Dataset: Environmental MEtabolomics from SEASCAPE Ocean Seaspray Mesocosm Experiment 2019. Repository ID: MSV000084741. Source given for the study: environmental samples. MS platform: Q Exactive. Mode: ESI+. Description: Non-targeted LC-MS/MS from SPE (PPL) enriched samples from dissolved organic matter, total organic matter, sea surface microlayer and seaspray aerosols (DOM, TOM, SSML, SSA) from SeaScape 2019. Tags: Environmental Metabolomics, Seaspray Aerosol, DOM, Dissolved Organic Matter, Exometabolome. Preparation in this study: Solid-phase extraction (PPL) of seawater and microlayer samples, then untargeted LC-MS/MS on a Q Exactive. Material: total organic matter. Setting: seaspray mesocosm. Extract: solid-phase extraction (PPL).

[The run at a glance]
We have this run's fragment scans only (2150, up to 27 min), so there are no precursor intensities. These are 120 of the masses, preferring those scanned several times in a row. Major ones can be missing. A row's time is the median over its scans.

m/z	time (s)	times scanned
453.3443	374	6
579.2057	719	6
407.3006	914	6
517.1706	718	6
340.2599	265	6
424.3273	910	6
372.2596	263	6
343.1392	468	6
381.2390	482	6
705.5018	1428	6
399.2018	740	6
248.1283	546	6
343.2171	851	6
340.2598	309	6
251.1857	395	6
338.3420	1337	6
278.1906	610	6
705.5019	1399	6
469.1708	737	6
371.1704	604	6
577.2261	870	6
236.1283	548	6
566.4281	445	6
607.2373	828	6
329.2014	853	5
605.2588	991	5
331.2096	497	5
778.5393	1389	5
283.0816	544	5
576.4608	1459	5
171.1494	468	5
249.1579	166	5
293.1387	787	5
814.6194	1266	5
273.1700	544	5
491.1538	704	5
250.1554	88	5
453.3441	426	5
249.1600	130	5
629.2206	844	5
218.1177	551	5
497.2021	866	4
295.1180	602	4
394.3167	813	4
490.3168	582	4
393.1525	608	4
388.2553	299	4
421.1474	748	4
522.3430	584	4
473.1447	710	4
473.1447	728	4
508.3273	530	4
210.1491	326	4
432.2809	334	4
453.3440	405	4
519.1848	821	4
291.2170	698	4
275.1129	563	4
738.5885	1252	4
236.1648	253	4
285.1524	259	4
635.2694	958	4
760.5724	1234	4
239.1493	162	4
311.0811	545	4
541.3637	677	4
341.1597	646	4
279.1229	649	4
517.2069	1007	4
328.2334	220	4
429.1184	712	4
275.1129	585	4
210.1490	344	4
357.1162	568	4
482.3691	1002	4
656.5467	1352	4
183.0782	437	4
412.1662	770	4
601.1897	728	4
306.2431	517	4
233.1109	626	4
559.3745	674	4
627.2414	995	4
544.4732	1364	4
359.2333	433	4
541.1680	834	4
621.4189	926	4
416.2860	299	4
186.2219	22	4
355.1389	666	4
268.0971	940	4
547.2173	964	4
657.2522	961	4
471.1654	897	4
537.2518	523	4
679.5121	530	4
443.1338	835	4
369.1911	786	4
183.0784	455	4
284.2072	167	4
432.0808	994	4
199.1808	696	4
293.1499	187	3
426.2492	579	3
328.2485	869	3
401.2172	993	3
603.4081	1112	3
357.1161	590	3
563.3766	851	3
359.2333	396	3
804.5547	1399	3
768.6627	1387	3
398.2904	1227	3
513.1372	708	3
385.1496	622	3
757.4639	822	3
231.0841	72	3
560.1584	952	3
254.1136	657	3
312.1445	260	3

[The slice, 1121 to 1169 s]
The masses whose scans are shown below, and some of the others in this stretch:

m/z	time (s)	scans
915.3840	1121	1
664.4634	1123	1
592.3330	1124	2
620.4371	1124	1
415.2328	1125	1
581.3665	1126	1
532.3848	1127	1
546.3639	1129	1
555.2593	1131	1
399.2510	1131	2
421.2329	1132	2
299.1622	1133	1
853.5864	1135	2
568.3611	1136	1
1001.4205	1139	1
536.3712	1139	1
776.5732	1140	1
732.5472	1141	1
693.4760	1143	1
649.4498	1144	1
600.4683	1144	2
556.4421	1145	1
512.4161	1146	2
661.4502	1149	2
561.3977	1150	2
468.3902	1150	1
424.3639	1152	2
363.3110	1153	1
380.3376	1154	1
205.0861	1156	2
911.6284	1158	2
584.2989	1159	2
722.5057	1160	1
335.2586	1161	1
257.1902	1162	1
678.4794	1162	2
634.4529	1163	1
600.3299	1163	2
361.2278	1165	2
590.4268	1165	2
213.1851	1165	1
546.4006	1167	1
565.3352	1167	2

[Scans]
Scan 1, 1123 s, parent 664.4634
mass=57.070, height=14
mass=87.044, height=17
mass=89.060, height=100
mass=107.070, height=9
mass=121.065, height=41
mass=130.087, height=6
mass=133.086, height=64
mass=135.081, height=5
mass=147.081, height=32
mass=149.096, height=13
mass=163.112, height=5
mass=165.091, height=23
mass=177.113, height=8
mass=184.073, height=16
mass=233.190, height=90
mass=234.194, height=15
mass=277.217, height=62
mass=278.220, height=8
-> C34H66NO11+; most likely C34H62O11 as [M+NH4]+. No structure assigned. Confidence 0.96.
Peak formulas, by exact mass:
m/z 57.070 C4H9+
m/z 87.044 C4H7O2+
m/z 89.060 C4H9O2+
m/z 107.070 C4H11O3+
m/z 121.065 C8H9O+
m/z 133.086 C6H13O3+
m/z 135.081 C9H11O+
m/z 147.081 C10H11O+
m/z 149.096 C10H13O+
m/z 163.112 C11H15O+
m/z 165.091 C10H13O2+
m/z 177.113 C8H17O4+
m/z 233.190 C16H25O+
m/z 277.217 C18H29O2+
Structure candidates for C34H62O11 [M+NH4]+, most likely first:
48% Oxtoxynol-10, CC(C)(C)CC(C)(C)c1ccc(OCCOCCOCCOCCOCCOCCOCCOCCOCCOCCO)cc1
10% CCCCCCCCc1ccc(OCCOCCOCCOCCOCCOCCOCCOCCOCCOCCO)cc1
42% other

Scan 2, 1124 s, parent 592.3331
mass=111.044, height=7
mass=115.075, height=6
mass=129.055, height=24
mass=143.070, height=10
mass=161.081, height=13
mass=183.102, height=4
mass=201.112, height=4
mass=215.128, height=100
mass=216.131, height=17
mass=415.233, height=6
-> C28H50NO12+; most likely C28H46O12 as [M+NH4]+. No structure assigned. Confidence 0.96.
Peak formulas, by exact mass:
m/z 111.044 C6H7O2+
m/z 115.075 C6H11O2+
m/z 129.055 C6H9O3+
m/z 143.070 C7H11O3+
m/z 161.081 C7H13O4+
m/z 201.112 C10H17O4+
m/z 215.128 C11H19O4+
m/z 415.233 C21H35O8+

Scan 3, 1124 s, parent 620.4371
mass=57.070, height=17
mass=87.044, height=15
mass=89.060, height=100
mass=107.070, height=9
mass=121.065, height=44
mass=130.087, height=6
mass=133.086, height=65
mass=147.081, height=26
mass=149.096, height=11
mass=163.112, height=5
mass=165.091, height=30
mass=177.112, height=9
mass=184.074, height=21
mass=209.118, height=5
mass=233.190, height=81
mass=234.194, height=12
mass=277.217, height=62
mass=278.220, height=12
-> Ion formula C32H62NO10+; adduct and structure open. Confidence 1.00.
Peak formulas, by exact mass:
m/z 57.070 C4H9+
m/z 87.044 C4H7O2+
m/z 89.060 C4H9O2+
m/z 107.070 C4H11O3+
m/z 121.065 C8H9O+
m/z 133.086 C6H13O3+
m/z 147.081 C10H11O+
m/z 149.096 C10H13O+
m/z 163.112 C11H15O+
m/z 165.091 C10H13O2+
m/z 177.112 C8H17O4+
m/z 209.118 C12H17O3+
m/z 233.190 C16H25O+
m/z 277.217 C18H29O2+

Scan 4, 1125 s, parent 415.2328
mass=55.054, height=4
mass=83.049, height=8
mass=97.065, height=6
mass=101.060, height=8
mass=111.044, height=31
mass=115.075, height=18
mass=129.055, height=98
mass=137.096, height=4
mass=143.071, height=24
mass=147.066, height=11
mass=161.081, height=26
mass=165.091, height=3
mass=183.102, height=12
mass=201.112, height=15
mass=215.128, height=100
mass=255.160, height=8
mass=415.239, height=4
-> Ion formula C21H35O8+; adduct and structure open. Confidence 0.96.
Peak formulas, by exact mass:
m/z 83.049 C5H7O+
m/z 97.065 C6H9O+
m/z 101.060 C5H9O2+
m/z 111.044 C6H7O2+
m/z 115.075 C6H11O2+
m/z 129.055 C6H9O3+
m/z 143.071 C7H11O3+
m/z 147.066 C6H11O4+
m/z 161.081 C7H13O4+
m/z 183.102 C10H15O3+
m/z 201.112 C10H17O4+
m/z 215.128 C11H19O4+
m/z 255.160 C14H23O4+

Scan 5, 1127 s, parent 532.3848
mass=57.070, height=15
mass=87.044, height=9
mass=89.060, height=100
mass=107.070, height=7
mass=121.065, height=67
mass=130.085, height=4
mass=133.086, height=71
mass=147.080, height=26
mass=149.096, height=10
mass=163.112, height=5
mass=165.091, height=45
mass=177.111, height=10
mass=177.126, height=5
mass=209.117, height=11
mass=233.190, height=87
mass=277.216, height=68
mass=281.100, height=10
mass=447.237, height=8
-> Likely CC(C)(C)CC(C)(C)c1ccc(OCCOCCOCCOCCOCCOCCOCCO)cc1 (C28H50O8, [M+NH4]+). Confidence 0.77. Likely class: Benzene and substituted derivatives.
Peak formulas, by exact mass:
m/z 57.070 C4H9+
m/z 87.044 C4H7O2+
m/z 107.070 C4H11O3+
m/z 121.065 C8H9O+
m/z 147.080 C10H11O+
m/z 149.096 C10H13O+
m/z 163.112 C11H15O+
m/z 165.091 C10H13O2+
m/z 209.117 C12H17O3+
m/z 233.190 C16H25O+
m/z 277.216 C18H29O2+
Structure candidates for C28H50O8 [M+NH4]+, most likely first:
77% CC(C)(C)CC(C)(C)c1ccc(OCCOCCOCCOCCOCCOCCOCCO)cc1
23% other

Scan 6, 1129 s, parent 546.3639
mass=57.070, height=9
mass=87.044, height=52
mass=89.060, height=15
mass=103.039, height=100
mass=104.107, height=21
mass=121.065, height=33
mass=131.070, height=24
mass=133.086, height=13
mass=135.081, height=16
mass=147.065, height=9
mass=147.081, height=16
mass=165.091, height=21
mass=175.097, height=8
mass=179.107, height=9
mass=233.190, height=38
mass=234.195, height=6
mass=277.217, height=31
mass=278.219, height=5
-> Ion formula C28H52NO9+; adduct and structure open. Confidence 1.00.
Peak formulas, by exact mass:
m/z 57.070 C4H9+
m/z 87.044 C4H7O2+
m/z 89.060 C4H9O2+
m/z 103.039 C4H7O3+
m/z 121.065 C8H9O+
m/z 131.070 C6H11O3+
m/z 133.086 C6H13O3+
m/z 135.081 C9H11O+
m/z 147.065 C6H11O4+
m/z 147.081 C10H11O+
m/z 165.091 C10H13O2+
m/z 175.097 C8H15O4+
m/z 179.107 C11H15O2+
m/z 233.190 C16H25O+
m/z 277.217 C18H29O2+

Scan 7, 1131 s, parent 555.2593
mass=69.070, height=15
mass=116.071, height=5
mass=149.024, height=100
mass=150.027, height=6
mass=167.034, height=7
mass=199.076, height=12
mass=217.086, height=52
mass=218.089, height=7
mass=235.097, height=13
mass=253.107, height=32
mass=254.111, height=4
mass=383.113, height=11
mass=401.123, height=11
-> Tentative composition C31H39O9+. Another ion of the same compound would help confirm this. Confidence 0.69.
Peak formulas, by exact mass:
m/z 69.070 C5H9+
m/z 149.024 C8H5O3+
m/z 167.034 C8H7O4+
m/z 199.076 C13H11O2+
m/z 217.086 C13H13O3+
m/z 235.097 C13H15O4+
m/z 253.107 C13H17O5+
m/z 383.113 C21H19O7+
m/z 401.123 C21H21O8+

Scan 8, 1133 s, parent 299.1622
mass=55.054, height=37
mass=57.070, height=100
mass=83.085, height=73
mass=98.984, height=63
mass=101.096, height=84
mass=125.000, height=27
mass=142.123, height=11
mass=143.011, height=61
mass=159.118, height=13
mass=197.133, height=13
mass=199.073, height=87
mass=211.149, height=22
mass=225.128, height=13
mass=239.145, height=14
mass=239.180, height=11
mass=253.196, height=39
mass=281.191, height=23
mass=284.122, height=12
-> Likely Bis(2-butoxyethyl) hydrogen phosphate, CCCCOCCOP(=O)(O)OCCOCCCC (C12H27O6P, [M+H]+). Confidence 0.76. Likely class: Organic phosphoric acids and derivatives.
Peak formulas, by exact mass:
m/z 55.054 C4H7+
m/z 57.070 C4H9+
m/z 83.085 C6H11+
m/z 98.984 H4O4P+
m/z 101.096 C6H13O+
m/z 125.000 C2H6O4P+
m/z 143.011 C2H8O5P+
m/z 159.118 C12H15+
m/z 199.073 C6H16O5P+
Structure candidates for C12H27O6P [M+H]+, most likely first:
76% Bis(2-butoxyethyl) hydrogen phosphate, CCCCOCCOP(=O)(O)OCCOCCCC
24% other

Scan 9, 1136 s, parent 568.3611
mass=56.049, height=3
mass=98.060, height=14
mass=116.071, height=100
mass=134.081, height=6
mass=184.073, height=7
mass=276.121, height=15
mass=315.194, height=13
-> Formula candidates: C27H55NO9P+, score 0.73. Top candidate: [M+H]+ of C27H54NO9P. If C27H55NO9P+: fragment formulas: 315.194 C13H32O6P+, 276.121 C8H23NO7P+, 184.073 C5H15NO4P+, 134.081 C5H12NO3+, 116.071 C5H10NO2+, 98.060 C5H8NO+.

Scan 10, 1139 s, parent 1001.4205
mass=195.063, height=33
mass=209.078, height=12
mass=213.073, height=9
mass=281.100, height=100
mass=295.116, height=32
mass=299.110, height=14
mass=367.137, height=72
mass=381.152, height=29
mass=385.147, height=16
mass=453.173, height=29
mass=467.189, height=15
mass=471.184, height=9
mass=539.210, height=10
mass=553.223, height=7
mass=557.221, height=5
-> Tentative composition C45H70NaO23+. Confidence 0.51.
Peak formulas, by exact mass:
m/z 195.063 C8H12NaO4+
m/z 209.078 C9H14NaO4+
m/z 213.073 C8H14NaO5+
m/z 281.100 C12H18NaO6+
m/z 295.116 C13H20NaO6+
m/z 299.110 C12H20NaO7+
m/z 367.137 C16H24NaO8+
m/z 381.152 C17H26NaO8+
m/z 385.147 C16H26NaO9+
m/z 453.173 C20H30NaO10+
m/z 467.189 C21H32NaO10+
m/z 471.184 C20H32NaO11+
m/z 557.221 C24H38NaO13+

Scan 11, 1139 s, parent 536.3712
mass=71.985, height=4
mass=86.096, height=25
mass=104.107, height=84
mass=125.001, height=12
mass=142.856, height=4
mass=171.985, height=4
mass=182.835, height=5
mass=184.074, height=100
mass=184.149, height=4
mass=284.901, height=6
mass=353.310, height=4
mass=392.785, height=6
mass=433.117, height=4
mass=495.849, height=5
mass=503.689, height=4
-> [M+H]+ of LPC 19:1, C27H54NO7P (rule-based lipid annotation).
Peak formulas, by exact mass:
m/z 86.096 C5H12N+
m/z 104.107 C5H14NO+
m/z 125.001 C2H6O4P+
m/z 184.074 C5H15NO4P+

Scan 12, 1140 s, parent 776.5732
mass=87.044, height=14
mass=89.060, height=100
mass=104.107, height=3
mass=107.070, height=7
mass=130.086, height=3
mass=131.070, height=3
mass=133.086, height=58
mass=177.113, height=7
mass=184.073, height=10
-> Tentative composition C38H82NO14+. Confidence 0.50. Likely class: Organooxygen compounds.
Peak formulas, by exact mass:
m/z 87.044 C4H7O2+
m/z 89.060 C4H9O2+
m/z 107.070 C4H11O3+
m/z 133.086 C6H13O3+
m/z 177.113 C8H17O4+
Structure candidates for C38H78O14 [M+NH4]+, most likely first:
42% CCCCCCCCCCCCOCCOCCOCCOCCOCCOCCOCCOCCOCCOCCOCCOCCOCCO
58% other

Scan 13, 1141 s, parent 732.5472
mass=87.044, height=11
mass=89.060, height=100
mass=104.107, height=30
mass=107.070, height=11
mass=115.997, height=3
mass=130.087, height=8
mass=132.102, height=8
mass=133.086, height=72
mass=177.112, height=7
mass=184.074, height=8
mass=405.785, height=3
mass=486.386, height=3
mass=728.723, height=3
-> Ion formula C36H78NO13+; adduct and structure open. Confidence 0.97. Likely class: Organooxygen compounds.
Peak formulas, by exact mass:
m/z 87.044 C4H7O2+
m/z 89.060 C4H9O2+
m/z 107.070 C4H11O3+
m/z 133.086 C6H13O3+
m/z 177.112 C8H17O4+

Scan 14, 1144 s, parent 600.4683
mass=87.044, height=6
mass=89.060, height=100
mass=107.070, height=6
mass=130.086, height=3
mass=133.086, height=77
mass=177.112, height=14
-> Likely Polidocanol, CCCCCCCCCCCCOCCOCCOCCOCCOCCOCCOCCOCCOCCO or a close isomer (C30H62O10, [M+NH4]+). Confidence 0.86. Likely class: Organooxygen compounds.
Peak formulas, by exact mass:
m/z 87.044 C4H7O2+
m/z 89.060 C4H9O2+
m/z 107.070 C4H11O3+
m/z 133.086 C6H13O3+
m/z 177.112 C8H17O4+

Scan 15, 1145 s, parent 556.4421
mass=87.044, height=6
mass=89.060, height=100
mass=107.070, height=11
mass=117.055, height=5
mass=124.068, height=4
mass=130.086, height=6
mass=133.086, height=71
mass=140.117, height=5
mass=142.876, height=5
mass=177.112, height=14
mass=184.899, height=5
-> Likely Octaethylene glycol monododecyl ether, CCCCCCCCCCCCOCCOCCOCCOCCOCCOCCOCCOCCO or a close isomer (C28H58O9, [M+NH4]+). Confidence 0.70. Likely class: Organooxygen compounds.
Peak formulas, by exact mass:
m/z 87.044 C4H7O2+
m/z 89.060 C4H9O2+
m/z 107.070 C4H11O3+
m/z 117.055 C5H9O3+
m/z 133.086 C6H13O3+
m/z 177.112 C8H17O4+

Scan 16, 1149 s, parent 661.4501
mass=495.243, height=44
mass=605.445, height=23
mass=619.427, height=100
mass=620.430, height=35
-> Ion formula C33H66NaO11+; adduct and structure open. Another ion of the same compound would help confirm this.

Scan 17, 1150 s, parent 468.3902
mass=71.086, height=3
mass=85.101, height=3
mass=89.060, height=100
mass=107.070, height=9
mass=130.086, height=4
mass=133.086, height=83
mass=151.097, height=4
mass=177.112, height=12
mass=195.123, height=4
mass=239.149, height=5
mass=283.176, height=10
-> C24H54NO7+; most likely C24H50O7 as [M+NH4]+. No structure assigned. Confidence 0.83. Likely class: Organooxygen compounds.
Peak formulas, by exact mass:
m/z 107.070 C4H11O3+
m/z 195.123 C8H19O5+
m/z 239.149 C10H23O6+
m/z 283.176 C12H27O7+
Structure candidates for C24H50O7 [M+NH4]+, most likely first:
38% Hexaethylene glycol monododecyl ether, CCCCCCCCCCCCOCCOCCOCCOCCOCCOCCO
5% CCCCCCCCCCC(C)OCCOCCOCCOCCOCCOCCO (in silico)
57% other

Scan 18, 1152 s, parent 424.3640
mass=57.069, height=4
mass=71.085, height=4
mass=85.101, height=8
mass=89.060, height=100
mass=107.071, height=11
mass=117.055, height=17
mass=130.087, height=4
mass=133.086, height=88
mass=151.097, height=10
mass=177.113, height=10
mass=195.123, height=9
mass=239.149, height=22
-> Likely Laureth-5, CCCCCCCCCCCCOCCOCCOCCOCCOCCO or a close isomer (C22H46O6, [M+NH4]+). Confidence 0.75. Likely class: Organooxygen compounds.
Peak formulas, by exact mass:
m/z 57.069 C4H9+
m/z 71.085 C5H11+
m/z 85.101 C6H13+
m/z 107.071 C4H11O3+
m/z 117.055 C5H9O3+
m/z 151.097 C6H15O4+
m/z 195.123 C8H19O5+
m/z 239.149 C10H23O6+
Structure candidates for C22H46O6 [M+NH4]+, most likely first:
42% Laureth-5, CCCCCCCCCCCCOCCOCCOCCOCCOCCO
17% CCCCCCCCCCC(C)OCCOCCOCCOCCOCCO
9% CCCCCCCCCC(CC)OCCOCCOCCOCCOCCO
4% CCCCCCCC(CCCC)OCCOCCOCCOCCOCCO
28% other

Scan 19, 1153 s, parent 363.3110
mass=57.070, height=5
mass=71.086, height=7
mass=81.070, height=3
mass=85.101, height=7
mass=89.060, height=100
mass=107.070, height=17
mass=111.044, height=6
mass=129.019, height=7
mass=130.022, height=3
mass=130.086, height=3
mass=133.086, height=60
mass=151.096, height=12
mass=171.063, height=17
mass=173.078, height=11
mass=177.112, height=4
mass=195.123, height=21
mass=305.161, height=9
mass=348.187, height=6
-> Likely 3,6,9,12-Tetraoxatetracosan-1-ol, CCCCCCCCCCCCOCCOCCOCCOCCO or a close isomer (C20H42O5, [M+H]+). Confidence 0.88. Likely class: Organooxygen compounds.
Peak formulas, by exact mass:
m/z 57.070 C4H9+
m/z 71.086 C5H11+
m/z 85.101 C6H13+
m/z 107.070 C4H11O3+
m/z 111.044 C6H7O2+
m/z 151.096 C6H15O4+
m/z 195.123 C8H19O5+
Structure candidates for C20H42O5 [M+H]+, most likely first:
42% 3,6,9,12-Tetraoxatetracosan-1-ol, CCCCCCCCCCCCOCCOCCOCCOCCO
58% other

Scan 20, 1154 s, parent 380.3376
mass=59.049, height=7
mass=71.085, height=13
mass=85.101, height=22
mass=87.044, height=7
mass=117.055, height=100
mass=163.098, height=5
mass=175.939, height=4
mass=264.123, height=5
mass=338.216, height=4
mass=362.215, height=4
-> Tentative composition C20H46NO5+. Confidence 0.66.
Peak formulas, by exact mass:
m/z 59.049 C3H7O+
m/z 71.085 C5H11+
m/z 85.101 C6H13+
m/z 87.044 C4H7O2+
m/z 117.055 C5H9O3+
m/z 163.098 C7H15O4+

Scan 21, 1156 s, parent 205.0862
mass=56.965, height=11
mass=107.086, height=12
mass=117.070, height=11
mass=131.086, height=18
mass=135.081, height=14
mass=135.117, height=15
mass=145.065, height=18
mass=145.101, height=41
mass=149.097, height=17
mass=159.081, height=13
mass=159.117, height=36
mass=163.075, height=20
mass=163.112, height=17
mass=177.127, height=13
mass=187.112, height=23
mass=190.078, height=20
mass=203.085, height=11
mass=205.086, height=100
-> Ion formula C12H13O3+; adduct and structure open. Confidence 0.99.
Peak formulas, by exact mass:
m/z 107.086 C8H11+
m/z 117.070 C9H9+
m/z 131.086 C10H11+
m/z 135.081 C9H11O+
m/z 145.065 C10H9O+
m/z 149.097 C10H13O+
m/z 159.081 C11H11O+
m/z 163.075 C10H11O2+
m/z 205.086 precursor

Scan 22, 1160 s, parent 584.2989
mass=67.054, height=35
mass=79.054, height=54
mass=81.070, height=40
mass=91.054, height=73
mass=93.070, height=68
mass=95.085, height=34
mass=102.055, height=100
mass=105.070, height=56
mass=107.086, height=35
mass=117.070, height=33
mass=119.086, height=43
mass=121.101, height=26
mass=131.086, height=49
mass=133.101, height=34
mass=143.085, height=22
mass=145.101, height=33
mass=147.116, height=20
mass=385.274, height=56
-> Tentative composition C29H47NO9P+. Confidence 0.82.
Peak formulas, by exact mass:
m/z 67.054 C5H7+
m/z 79.054 C6H7+
m/z 81.070 C6H9+
m/z 91.054 C7H7+
m/z 93.070 C7H9+
m/z 95.085 C7H11+
m/z 102.055 C4H8NO2+
m/z 105.070 C8H9+
m/z 107.086 C8H11+
m/z 117.070 C9H9+
m/z 119.086 C9H11+
m/z 121.101 C9H13+
m/z 131.086 C10H11+
m/z 133.101 C10H13+
m/z 143.085 C11H11+
m/z 145.101 C11H13+
m/z 147.116 C11H15+
m/z 385.274 C25H37O3+

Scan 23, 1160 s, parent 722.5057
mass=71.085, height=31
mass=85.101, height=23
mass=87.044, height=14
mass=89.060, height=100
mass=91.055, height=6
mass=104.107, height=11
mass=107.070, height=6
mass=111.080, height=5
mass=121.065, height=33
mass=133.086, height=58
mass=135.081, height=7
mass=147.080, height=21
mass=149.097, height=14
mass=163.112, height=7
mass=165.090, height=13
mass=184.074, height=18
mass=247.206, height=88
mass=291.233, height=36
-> Tentatively CCCCCCCCCc1ccc(OCCOCCOCCOCCOCCOCCOCCOCCOCCOCCOCCO)cc1 or a related isomer (C37H68O12, [M+NH4]+). Confidence 0.52. Likely class: Phenol ethers.
Peak formulas, by exact mass:
m/z 71.085 C5H11+
m/z 85.101 C6H13+
m/z 87.044 C4H7O2+
m/z 89.060 C4H9O2+
m/z 91.055 C7H7+
m/z 107.070 C4H11O3+
m/z 111.080 C7H11O+
m/z 121.065 C8H9O+
m/z 133.086 C6H13O3+
m/z 135.081 C9H11O+
m/z 147.080 C10H11O+
m/z 149.097 C10H13O+
m/z 163.112 C11H15O+
m/z 165.090 C10H13O2+
m/z 247.206 C17H27O+
m/z 291.233 C19H31O2+
Structure candidates for C37H68O12 [M+NH4]+, most likely first:
37% CCCCCCCCCc1ccc(OCCOCCOCCOCCOCCOCCOCCOCCOCCOCCOCCO)cc1
11% CCCCCCC(C)(C)c1ccc(OCCOCCOCCOCCOCCOCCOCCOCCOCCOCCOCCO)cc1
6% CCC(C)CCC(CC)c1ccc(OCCOCCOCCOCCOCCOCCOCCOCCOCCOCCOCCO)cc1
46% other

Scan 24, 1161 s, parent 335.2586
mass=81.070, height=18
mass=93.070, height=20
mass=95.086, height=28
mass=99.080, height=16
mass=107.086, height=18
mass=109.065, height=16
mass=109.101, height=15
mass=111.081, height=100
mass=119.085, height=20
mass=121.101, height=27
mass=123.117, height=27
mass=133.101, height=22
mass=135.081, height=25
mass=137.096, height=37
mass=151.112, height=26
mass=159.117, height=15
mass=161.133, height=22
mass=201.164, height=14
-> Ion formula C21H35O3+; adduct and structure open. Confidence 1.00.
Peak formulas, by exact mass:
m/z 81.070 C6H9+
m/z 93.070 C7H9+
m/z 95.086 C7H11+
m/z 99.080 C6H11O+
m/z 107.086 C8H11+
m/z 109.065 C7H9O+
m/z 109.101 C8H13+
m/z 111.081 C7H11O+
m/z 119.085 C9H11+
m/z 121.101 C9H13+
m/z 123.117 C9H15+
m/z 133.101 C10H13+
m/z 135.081 C9H11O+
m/z 137.096 C9H13O+
m/z 151.112 C10H15O+
m/z 159.117 C12H15+
m/z 161.133 C12H17+
m/z 201.164 C15H21+

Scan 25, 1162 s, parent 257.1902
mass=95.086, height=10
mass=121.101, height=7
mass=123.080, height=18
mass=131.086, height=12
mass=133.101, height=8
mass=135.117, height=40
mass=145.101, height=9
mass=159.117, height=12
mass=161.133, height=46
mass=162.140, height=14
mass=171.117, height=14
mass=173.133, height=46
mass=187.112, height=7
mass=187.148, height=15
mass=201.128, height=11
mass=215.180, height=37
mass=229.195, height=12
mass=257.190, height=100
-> Ion formula C18H25O+; adduct and structure open. Confidence 1.00.
Peak formulas, by exact mass:
m/z 95.086 C7H11+
m/z 121.101 C9H13+
m/z 123.080 C8H11O+
m/z 131.086 C10H11+
m/z 133.101 C10H13+
m/z 135.117 C10H15+
m/z 145.101 C11H13+
m/z 159.117 C12H15+
m/z 161.133 C12H17+
m/z 162.140 C12H18+•
m/z 171.117 C13H15+
m/z 173.133 C13H17+
m/z 187.112 C13H15O+
m/z 187.148 C14H19+
m/z 201.128 C14H17O+
m/z 215.180 C16H23+
m/z 229.195 C17H25+
m/z 257.190 precursor

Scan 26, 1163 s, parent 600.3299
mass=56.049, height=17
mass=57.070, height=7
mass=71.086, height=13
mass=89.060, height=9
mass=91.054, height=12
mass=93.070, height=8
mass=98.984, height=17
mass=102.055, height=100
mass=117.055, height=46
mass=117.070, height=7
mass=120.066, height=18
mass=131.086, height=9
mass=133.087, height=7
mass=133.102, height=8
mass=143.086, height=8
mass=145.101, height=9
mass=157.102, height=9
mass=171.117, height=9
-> Formula candidates: C30H51NO9P+, score 0.58. Top candidate: [M+H]+ of C30H50NO9P. If C30H51NO9P+: assigned product ions: 171.117 C13H15+, 157.102 C12H13+, 145.101 C11H13+, 143.086 C11H11+, 133.102 C10H13+, 133.087 C6H13O3+, 131.086 C10H11+, 120.066 C4H10NO3+, 117.070 C9H9+, 117.055 C5H9O3+, 102.055 C4H8NO2+, 98.984 H4O4P+, 93.070 C7H9+, 91.054 C7H7+, 89.060 C4H9O2+, 71.086 C5H11+, 57.070 C4H9+, 56.049 C3H6N+.

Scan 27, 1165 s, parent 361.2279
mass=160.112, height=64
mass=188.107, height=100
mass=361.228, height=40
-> C24H29N2O+; most likely C24H28N2O as [M+H]+. No structure assigned. Confidence 0.96.
Peak formulas, by exact mass:
m/z 160.112 C11H14N+
m/z 188.107 C12H14NO+
m/z 361.228 precursor
Structure candidates for C24H28N2O [M+H]+, most likely first:
26% CN1C(=CC2C(=O)C(C)(C)c3ccccc3N2C)C(C)(C)c2ccccc21
11% CN1C2=CC3(OC2C(C)(C)c2ccccc21)N(C)c1ccccc1C3(C)C
5% CN(C)c1ccc(C=C2CCCC(=Cc3ccc(N(C)C)cc3)C2=O)cc1
58% other

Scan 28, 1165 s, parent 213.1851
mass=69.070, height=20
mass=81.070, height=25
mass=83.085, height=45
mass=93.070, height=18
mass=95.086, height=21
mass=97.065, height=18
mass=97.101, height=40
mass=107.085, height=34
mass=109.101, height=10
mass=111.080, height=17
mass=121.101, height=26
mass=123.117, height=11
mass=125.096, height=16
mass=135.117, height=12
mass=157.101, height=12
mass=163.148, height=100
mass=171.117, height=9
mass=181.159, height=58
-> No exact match. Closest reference: 3-hydroxylauric acid, CCCCCCCCCC(O)CC(=O)O ([M+H-H2O]+ 199.1693), shifted by +14.0157 (+CH2). That gives C13H25O2+. Likely change: one more CH2 (methylated form or homolog).
Peak formulas, by exact mass:
m/z 81.070 C6H9+
m/z 83.085 C6H11+
m/z 93.070 C7H9+
m/z 95.086 C7H11+
m/z 97.065 C6H9O+
m/z 97.101 C7H13+
m/z 107.085 C8H11+
m/z 109.101 C8H13+
m/z 111.080 C7H11O+
m/z 123.117 C9H15+
m/z 125.096 C8H13O+
m/z 135.117 C10H15+
m/z 163.148 C12H19+
m/z 181.159 C12H21O+

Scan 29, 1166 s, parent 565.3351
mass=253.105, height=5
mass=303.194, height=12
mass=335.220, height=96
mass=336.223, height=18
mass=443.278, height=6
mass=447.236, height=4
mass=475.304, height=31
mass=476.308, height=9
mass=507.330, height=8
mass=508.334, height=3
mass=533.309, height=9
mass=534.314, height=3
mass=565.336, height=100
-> C29H50NaO9+; most likely C29H50O9 as [M+Na]+. No structure assigned. Confidence 0.98.
Peak formulas, by exact mass:
m/z 253.105 C11H18NaO5+
m/z 303.194 C17H28NaO3+
m/z 335.220 C18H32NaO4+
m/z 443.278 C25H40NaO5+
m/z 447.236 C23H36NaO7+
m/z 475.304 C26H44NaO6+
m/z 507.330 C27H48NaO7+
m/z 533.309 C28H46NaO8+
m/z 565.336 precursor

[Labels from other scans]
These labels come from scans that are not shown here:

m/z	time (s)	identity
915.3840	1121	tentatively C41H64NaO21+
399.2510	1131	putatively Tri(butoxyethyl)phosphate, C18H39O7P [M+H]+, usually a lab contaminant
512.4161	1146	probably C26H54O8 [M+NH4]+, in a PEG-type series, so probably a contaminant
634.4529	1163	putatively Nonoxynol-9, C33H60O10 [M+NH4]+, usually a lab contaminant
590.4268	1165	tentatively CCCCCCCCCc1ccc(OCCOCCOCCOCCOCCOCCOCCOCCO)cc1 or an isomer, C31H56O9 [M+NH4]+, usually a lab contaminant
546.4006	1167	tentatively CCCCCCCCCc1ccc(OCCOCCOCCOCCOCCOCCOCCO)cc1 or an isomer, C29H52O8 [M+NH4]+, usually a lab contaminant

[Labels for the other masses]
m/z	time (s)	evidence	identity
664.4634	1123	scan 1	probably C34H62O11 [M+NH4]+
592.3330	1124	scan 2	probably C28H46O12 [M+NH4]+
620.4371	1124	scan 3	C32H62NO10+
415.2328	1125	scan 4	C21H35O8+
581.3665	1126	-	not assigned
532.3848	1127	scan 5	likely CC(C)(C)CC(C)(C)c1ccc(OCCOCCOCCOCCOCCOCCOCCO)cc1, C28H50O8 [M+NH4]+, usually a lab contaminant
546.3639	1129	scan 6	C28H52NO9+
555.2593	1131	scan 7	tentatively C31H39O9+
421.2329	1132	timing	probably [M+Na]+ of the molecule that gives 399.2510 (putatively Tri(butoxyethyl)phosphate), usually a lab contaminant
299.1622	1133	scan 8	likely Bis(2-butoxyethyl) hydrogen phosphate, C12H27O6P [M+H]+, usually a lab contaminant
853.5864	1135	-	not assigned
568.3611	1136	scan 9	not assigned
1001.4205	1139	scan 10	tentatively C45H70NaO23+
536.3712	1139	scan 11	LPC 19:1, C27H54NO7P [M+H]+
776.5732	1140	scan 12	tentatively C38H82NO14+
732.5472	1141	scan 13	C36H78NO13+
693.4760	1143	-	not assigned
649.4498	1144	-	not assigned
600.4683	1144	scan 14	likely Polidocanol or an isomer, C30H62O10 [M+NH4]+, usually a lab contaminant
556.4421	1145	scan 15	likely Octaethylene glycol monododecyl ether or an isomer, C28H58O9 [M+NH4]+, usually a lab contaminant
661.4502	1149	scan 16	probably C33H66NaO11+
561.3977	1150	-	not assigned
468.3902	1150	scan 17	probably C24H50O7 [M+NH4]+, in a PEG-type series, so probably a contaminant
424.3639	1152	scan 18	likely Laureth-5 or an isomer, C22H46O6 [M+NH4]+, usually a lab contaminant
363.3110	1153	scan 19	likely 3,6,9,12-Tetraoxatetracosan-1-ol or an isomer, C20H42O5 [M+H]+, usually a lab contaminant
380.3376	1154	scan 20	tentatively C20H46NO5+, in a PEG-type series, so probably a contaminant
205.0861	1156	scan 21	C12H13O3+
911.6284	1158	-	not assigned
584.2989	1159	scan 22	tentatively C29H47NO9P+
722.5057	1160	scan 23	tentatively CCCCCCCCCc1ccc(OCCOCCOCCOCCOCCOCCOCCOCCOCCOCCOCCO)cc1 or an isomer, C37H68O12 [M+NH4]+, usually a lab contaminant
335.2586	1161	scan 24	C21H35O3+
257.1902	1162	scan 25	C18H25O+
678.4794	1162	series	likely a PEG-type polymer or detergent, one of a series with steps of C2H4O
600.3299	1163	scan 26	not assigned
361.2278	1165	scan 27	probably C24H28N2O [M+H]+
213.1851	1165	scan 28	C13H25O2+
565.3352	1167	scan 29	probably C29H50O9 [M+Na]+

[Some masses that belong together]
- At 1131 s, 2 masses probably come from one molecule, putatively Tri(butoxyethyl)phosphate (C18H39O7P), usually a lab contaminant: 399.2510 [M+H]+ and 421.2329 [M+Na]+.